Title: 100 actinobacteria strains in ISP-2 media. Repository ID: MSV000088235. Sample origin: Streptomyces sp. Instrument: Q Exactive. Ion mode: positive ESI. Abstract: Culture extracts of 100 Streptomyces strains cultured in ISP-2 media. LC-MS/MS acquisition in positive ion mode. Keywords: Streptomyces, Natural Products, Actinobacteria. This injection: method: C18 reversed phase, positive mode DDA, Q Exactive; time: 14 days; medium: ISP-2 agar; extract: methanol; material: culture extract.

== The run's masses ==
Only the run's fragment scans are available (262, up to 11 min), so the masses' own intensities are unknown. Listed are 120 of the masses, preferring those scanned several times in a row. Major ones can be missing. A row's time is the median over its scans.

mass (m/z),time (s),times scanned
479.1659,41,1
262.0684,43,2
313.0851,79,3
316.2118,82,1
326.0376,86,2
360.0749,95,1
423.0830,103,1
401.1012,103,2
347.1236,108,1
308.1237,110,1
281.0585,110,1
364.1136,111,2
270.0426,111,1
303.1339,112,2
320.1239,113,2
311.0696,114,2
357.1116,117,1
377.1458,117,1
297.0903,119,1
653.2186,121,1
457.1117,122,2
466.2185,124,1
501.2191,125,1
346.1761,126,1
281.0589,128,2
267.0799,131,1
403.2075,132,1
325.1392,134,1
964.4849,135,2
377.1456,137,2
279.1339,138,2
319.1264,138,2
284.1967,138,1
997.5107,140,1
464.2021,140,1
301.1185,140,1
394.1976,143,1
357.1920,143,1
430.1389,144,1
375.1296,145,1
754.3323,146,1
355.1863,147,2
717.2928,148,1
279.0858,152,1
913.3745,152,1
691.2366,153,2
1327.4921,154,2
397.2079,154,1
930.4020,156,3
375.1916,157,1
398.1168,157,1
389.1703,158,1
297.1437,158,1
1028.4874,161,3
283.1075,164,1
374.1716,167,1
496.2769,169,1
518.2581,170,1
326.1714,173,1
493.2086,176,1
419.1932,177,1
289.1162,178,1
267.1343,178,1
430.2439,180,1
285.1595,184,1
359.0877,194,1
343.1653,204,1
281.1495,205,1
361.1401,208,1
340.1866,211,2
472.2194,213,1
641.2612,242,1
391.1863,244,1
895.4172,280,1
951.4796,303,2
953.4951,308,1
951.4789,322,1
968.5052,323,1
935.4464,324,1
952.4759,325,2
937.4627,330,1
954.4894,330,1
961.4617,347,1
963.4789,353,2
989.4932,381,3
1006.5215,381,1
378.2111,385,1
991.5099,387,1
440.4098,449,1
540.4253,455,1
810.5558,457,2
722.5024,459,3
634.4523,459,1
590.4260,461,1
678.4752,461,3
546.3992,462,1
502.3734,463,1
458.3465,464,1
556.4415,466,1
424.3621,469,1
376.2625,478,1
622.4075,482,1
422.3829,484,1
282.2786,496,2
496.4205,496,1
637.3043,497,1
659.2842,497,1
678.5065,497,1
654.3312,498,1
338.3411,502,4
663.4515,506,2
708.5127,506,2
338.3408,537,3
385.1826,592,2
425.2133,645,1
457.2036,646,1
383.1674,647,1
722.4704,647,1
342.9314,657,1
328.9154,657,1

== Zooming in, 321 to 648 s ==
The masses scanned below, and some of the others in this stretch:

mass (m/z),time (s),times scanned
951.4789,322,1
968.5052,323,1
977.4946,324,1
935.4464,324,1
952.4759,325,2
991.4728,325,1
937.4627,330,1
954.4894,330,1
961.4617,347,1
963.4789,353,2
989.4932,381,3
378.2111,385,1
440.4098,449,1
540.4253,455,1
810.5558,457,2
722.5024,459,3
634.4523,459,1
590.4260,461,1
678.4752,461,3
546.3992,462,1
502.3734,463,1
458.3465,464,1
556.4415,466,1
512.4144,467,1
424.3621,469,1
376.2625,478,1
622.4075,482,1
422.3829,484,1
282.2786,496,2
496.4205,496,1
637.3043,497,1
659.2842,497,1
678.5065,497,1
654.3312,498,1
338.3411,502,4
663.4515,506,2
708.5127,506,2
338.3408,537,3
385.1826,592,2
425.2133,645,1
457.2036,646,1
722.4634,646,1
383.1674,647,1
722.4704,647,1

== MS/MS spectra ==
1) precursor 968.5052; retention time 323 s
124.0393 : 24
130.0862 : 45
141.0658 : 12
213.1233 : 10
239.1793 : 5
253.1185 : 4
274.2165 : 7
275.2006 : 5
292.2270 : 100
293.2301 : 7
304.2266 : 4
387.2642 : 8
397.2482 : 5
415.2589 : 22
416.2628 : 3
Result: By mass alone: 141.0658 C6H9N2O2+, 124.0393 C6H6NO2+. No formula scored well. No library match.

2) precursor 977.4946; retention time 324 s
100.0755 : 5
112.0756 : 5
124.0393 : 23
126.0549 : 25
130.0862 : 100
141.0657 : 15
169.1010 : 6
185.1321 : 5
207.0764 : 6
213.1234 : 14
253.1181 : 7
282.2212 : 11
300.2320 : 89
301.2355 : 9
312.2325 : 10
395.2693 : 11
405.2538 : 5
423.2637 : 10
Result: By mass alone: 169.1010 C13H13+, 141.0657 C6H9N2O2+. No formula scored well. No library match.

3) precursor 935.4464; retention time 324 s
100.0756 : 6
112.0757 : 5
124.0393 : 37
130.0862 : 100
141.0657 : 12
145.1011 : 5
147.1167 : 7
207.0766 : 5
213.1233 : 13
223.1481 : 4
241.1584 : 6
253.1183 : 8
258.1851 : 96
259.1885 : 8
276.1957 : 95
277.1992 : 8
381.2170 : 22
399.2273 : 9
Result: By mass alone: 147.1167 C11H15+, 141.0657 C6H9N2O2+. No formula scored well. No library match.

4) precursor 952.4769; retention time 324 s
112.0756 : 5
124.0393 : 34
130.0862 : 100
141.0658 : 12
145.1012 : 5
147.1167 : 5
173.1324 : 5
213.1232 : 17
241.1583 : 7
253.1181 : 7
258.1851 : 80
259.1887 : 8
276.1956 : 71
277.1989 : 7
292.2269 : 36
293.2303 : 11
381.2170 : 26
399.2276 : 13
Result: By mass alone: 147.1167 C11H15+, 145.1012 C11H13+, 141.0658 C6H9N2O2+. No formula scored well. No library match.

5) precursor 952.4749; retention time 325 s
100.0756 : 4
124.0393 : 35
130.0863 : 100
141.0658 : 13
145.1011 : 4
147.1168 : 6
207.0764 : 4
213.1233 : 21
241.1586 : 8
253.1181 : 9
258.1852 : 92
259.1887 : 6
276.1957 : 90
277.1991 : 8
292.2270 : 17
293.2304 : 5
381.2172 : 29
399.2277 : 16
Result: By mass alone: 147.1168 C11H15+, 141.0658 C6H9N2O2+. No formula scored well. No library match.

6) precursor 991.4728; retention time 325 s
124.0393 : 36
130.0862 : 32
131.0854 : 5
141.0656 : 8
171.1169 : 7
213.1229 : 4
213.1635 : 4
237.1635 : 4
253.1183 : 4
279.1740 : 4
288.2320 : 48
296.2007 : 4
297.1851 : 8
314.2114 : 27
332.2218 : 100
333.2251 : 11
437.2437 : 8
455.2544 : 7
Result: By mass alone: 171.1169 C13H15+, 141.0656 C6H9N2O2+. No formula scored well. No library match.

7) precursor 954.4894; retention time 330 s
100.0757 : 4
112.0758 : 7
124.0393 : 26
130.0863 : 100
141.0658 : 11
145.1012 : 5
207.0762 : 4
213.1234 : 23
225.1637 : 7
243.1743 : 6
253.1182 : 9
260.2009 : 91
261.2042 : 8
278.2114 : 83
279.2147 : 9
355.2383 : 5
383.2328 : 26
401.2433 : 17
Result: By mass alone: 145.1012 C11H13+, 141.0658 C6H9N2O2+, 112.0758 C6H10NO+. No formula scored well. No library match.

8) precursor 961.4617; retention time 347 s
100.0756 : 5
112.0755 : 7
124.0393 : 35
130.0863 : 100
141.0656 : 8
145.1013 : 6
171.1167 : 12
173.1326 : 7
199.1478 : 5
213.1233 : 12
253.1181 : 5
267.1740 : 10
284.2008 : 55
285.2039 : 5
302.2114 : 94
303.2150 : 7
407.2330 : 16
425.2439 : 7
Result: By mass alone: 173.1326 C13H17+, 171.1167 C13H15+, 145.1013 C11H13+, 141.0656 C6H9N2O2+. No formula scored well. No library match.

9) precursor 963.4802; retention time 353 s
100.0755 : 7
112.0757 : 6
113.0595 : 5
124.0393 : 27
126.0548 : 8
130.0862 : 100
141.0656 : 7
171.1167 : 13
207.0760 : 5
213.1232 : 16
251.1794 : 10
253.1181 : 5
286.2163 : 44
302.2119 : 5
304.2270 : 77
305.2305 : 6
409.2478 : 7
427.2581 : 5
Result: By mass alone: 171.1167 C13H15+, 141.0656 C6H9N2O2+, 124.0393 C6H6NO2+. No formula scored well. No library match.

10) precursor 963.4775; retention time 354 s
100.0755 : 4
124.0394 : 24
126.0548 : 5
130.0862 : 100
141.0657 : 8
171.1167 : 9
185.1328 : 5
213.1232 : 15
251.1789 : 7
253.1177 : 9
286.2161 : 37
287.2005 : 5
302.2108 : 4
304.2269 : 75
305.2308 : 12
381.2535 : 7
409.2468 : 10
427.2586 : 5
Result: By mass alone: 171.1167 C13H15+, 141.0657 C6H9N2O2+, 124.0394 C6H6NO2+. No formula scored well. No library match.

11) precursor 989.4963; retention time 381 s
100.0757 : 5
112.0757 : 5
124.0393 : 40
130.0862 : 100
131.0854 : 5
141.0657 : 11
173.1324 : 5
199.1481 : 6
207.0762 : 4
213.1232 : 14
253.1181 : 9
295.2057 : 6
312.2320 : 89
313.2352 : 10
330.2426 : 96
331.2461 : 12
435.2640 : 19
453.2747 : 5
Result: By mass alone: 141.0657 C6H9N2O2+, 112.0757 C6H10NO+. No formula scored well. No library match.

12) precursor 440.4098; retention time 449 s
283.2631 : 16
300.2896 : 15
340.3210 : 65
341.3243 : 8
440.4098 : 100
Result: C27H54NO3+; most likely C27H53NO3 as [M+H]+. No structure assigned. (p = 0.93).
Candidates for C27H53NO3 [M+H]+, with the chance of each: CCCCCCCCCCCCCCCC(=O)OCCN1C(C)(C)CC(O)CC1(C)C (in silico): 0.20; other: 0.80

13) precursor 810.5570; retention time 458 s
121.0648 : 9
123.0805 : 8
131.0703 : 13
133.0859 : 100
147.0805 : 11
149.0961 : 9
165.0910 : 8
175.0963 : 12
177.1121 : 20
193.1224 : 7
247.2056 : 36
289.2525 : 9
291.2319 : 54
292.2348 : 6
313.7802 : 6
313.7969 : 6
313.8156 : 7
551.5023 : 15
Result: Assigned product ions: 291.2319 C19H31O2+, 247.2056 C17H27O+, 133.0859 C6H13O3+. [M+NH4]+ of C41H76O14; a weak lead is CCCCCCCCCc1ccc(OCCOCCOCCOCCOCCOCCOCCOCCOCCOCCOCCOCCOCCO)cc1 or something close to it. (p = 0.52). Class: Phenol ethers.
Candidates for C41H76O14 [M+NH4]+, with the chance of each: CCCCCCCCCc1ccc(OCCOCCOCCOCCOCCOCCOCCOCCOCCOCCOCCOCCOCCO)cc1: 0.38; CCC(C)CCC(CC)c1ccc(OCCOCCOCCOCCOCCOCCOCCOCCOCCOCCOCCOCCOCCO)cc1: 0.06; CCCCCCC(C)(C)c1ccc(OCCOCCOCCOCCOCCOCCOCCOCCOCCOCCOCCOCCOCCO)cc1: 0.05; CCCCCC(C)(CC)c1ccc(OCCOCCOCCOCCOCCOCCOCCOCCOCCOCCOCCOCCOCCO)cc1: 0.04; other: 0.47

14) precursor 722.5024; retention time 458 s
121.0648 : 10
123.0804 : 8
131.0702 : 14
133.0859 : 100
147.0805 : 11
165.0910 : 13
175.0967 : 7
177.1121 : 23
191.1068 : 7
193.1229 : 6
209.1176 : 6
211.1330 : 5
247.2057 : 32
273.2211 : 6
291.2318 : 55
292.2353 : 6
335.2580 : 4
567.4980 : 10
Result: Assigned product ions: 291.2318 C19H31O2+, 133.0859 C6H13O3+. [M+NH4]+ of C37H68O12; a weak lead is CCCCCCCCCc1ccc(OCCOCCOCCOCCOCCOCCOCCOCCOCCOCCOCCO)cc1 or something close to it. (p = 0.53).
Candidates for C37H68O12 [M+NH4]+, with the chance of each: CCCCCCCCCc1ccc(OCCOCCOCCOCCOCCOCCOCCOCCOCCOCCOCCO)cc1: 0.39; CCCCCCC(C)(C)c1ccc(OCCOCCOCCOCCOCCOCCOCCOCCOCCOCCOCCO)cc1: 0.05; CCC(C)CCC(CC)c1ccc(OCCOCCOCCOCCOCCOCCOCCOCCOCCOCCOCCO)cc1: 0.05; CCCCCC(C)(CC)c1ccc(OCCOCCOCCOCCOCCOCCOCCOCCOCCOCCOCCO)cc1: 0.04; other: 0.47

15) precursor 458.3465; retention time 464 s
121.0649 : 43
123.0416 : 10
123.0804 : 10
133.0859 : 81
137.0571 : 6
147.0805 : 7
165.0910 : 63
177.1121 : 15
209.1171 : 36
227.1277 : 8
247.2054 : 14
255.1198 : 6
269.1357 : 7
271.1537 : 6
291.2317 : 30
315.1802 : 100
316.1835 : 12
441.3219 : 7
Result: C25H48NO6+; most likely C25H44O6 as [M+NH4]+. No structure assigned. (p = 0.97).
Candidates for C25H44O6 [M+NH4]+, with the chance of each: CCCCCCC(C)(C)c1ccc(OCCOCCOCCOCCOCCO)cc1: 0.43; CCCCCCCCCc1ccc(OCCOCCOCCOCCOCCO)cc1: 0.11; CCCCCC(C)(CC)c1ccc(OCCOCCOCCOCCOCCO)cc1: 0.04; CCC(C)CCC(CC)c1ccc(OCCOCCOCCOCCOCCO)cc1: 0.04; other: 0.38

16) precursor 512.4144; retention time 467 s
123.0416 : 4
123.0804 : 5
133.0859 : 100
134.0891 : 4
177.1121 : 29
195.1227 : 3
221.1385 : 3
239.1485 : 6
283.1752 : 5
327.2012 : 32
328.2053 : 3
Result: C26H58NO8+; most likely C26H54O8 as [M+NH4]+. No structure assigned. (p = 0.95). Class: Organooxygen compounds.
Candidates for C26H54O8 [M+NH4]+, with the chance of each: Dodecylheptaglycol, CCCCCCCCCCCCOCCOCCOCCOCCOCCOCCOCCO: 0.38; CCCCCCCCCCC(C)OCCOCCOCCOCCOCCOCCOCCO (in silico): 0.04; CCCCCCCC(CCCC)OCCOCCOCCOCCOCCOCCOCCO: 0.04; other: 0.54

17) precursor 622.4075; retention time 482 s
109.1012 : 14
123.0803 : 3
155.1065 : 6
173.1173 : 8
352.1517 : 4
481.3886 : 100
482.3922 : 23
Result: Precursor loses C2H8NO4P to 481.3886. Best ion formula, uncertain: C31H61NO9P+. (p = 0.64) Class: Glycerophospholipids.

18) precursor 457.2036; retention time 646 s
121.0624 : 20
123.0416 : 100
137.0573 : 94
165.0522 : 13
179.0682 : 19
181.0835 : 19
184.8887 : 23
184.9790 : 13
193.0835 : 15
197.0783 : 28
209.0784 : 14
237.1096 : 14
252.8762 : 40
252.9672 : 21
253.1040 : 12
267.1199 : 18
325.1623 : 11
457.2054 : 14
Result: Precursor loses C5H8O4 to 325.1623. Assigned product ions: 137.0573 C6H10NaO2+, 123.0416 C5H8NaO2+. C20H34NaO10+; most likely C20H34O10 as [M+Na]+. No structure assigned. (p = 0.83)

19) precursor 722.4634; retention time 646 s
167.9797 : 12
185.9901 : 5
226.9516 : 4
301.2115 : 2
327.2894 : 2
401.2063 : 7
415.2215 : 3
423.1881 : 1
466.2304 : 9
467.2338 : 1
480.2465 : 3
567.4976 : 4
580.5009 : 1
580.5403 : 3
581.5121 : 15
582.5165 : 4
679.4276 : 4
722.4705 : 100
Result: No formula scored well. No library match.

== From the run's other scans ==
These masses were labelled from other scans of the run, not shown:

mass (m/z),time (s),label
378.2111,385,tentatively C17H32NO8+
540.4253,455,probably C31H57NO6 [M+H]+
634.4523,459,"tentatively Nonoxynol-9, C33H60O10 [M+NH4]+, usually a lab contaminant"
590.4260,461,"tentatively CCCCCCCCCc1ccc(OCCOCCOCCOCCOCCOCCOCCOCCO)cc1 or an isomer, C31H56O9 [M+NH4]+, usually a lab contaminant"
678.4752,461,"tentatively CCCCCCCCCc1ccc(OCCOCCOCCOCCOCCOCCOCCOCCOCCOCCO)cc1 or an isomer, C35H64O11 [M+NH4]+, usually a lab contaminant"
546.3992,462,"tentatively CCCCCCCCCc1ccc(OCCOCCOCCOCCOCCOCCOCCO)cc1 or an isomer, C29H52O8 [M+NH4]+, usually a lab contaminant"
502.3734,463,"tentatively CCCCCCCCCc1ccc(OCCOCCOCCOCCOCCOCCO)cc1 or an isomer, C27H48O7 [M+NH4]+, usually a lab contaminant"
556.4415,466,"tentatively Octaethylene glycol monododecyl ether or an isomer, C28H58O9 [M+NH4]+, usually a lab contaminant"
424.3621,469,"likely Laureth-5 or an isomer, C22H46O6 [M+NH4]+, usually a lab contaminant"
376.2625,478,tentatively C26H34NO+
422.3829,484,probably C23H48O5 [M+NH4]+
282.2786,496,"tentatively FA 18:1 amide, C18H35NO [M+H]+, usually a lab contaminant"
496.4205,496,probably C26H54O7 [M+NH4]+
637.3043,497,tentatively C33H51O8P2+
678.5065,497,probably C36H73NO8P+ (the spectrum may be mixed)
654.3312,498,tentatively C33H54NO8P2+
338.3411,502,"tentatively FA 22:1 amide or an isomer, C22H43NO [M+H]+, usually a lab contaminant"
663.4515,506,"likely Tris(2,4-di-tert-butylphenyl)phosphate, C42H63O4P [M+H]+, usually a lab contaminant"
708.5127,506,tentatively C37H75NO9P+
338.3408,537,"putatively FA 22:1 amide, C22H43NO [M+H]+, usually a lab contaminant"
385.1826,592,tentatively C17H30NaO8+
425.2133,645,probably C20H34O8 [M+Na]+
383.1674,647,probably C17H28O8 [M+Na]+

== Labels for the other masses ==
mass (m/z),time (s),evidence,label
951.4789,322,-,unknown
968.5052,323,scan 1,unknown
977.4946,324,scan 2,unknown
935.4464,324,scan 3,unknown
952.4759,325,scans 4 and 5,unknown
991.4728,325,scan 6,unknown
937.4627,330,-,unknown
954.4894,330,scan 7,unknown
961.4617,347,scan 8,unknown
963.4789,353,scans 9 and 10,unknown
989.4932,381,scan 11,unknown
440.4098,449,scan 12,probably C27H53NO3 [M+H]+
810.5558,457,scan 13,"tentatively CCCCCCCCCc1ccc(OCCOCCOCCOCCOCCOCCOCCOCCOCCOCCOCCOCCOCCO)cc1 or an isomer, C41H76O14 [M+NH4]+, usually a lab contaminant"
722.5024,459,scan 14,"tentatively CCCCCCCCCc1ccc(OCCOCCOCCOCCOCCOCCOCCOCCOCCOCCOCCO)cc1 or an isomer, C37H68O12 [M+NH4]+, usually a lab contaminant"
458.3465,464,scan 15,"probably C25H44O6 [M+NH4]+, in a PEG-type series, so probably a contaminant"
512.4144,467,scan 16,probably C26H54O8 [M+NH4]+
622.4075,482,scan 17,tentatively C31H61NO9P+
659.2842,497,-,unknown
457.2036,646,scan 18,probably C20H34O10 [M+Na]+
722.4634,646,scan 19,unknown
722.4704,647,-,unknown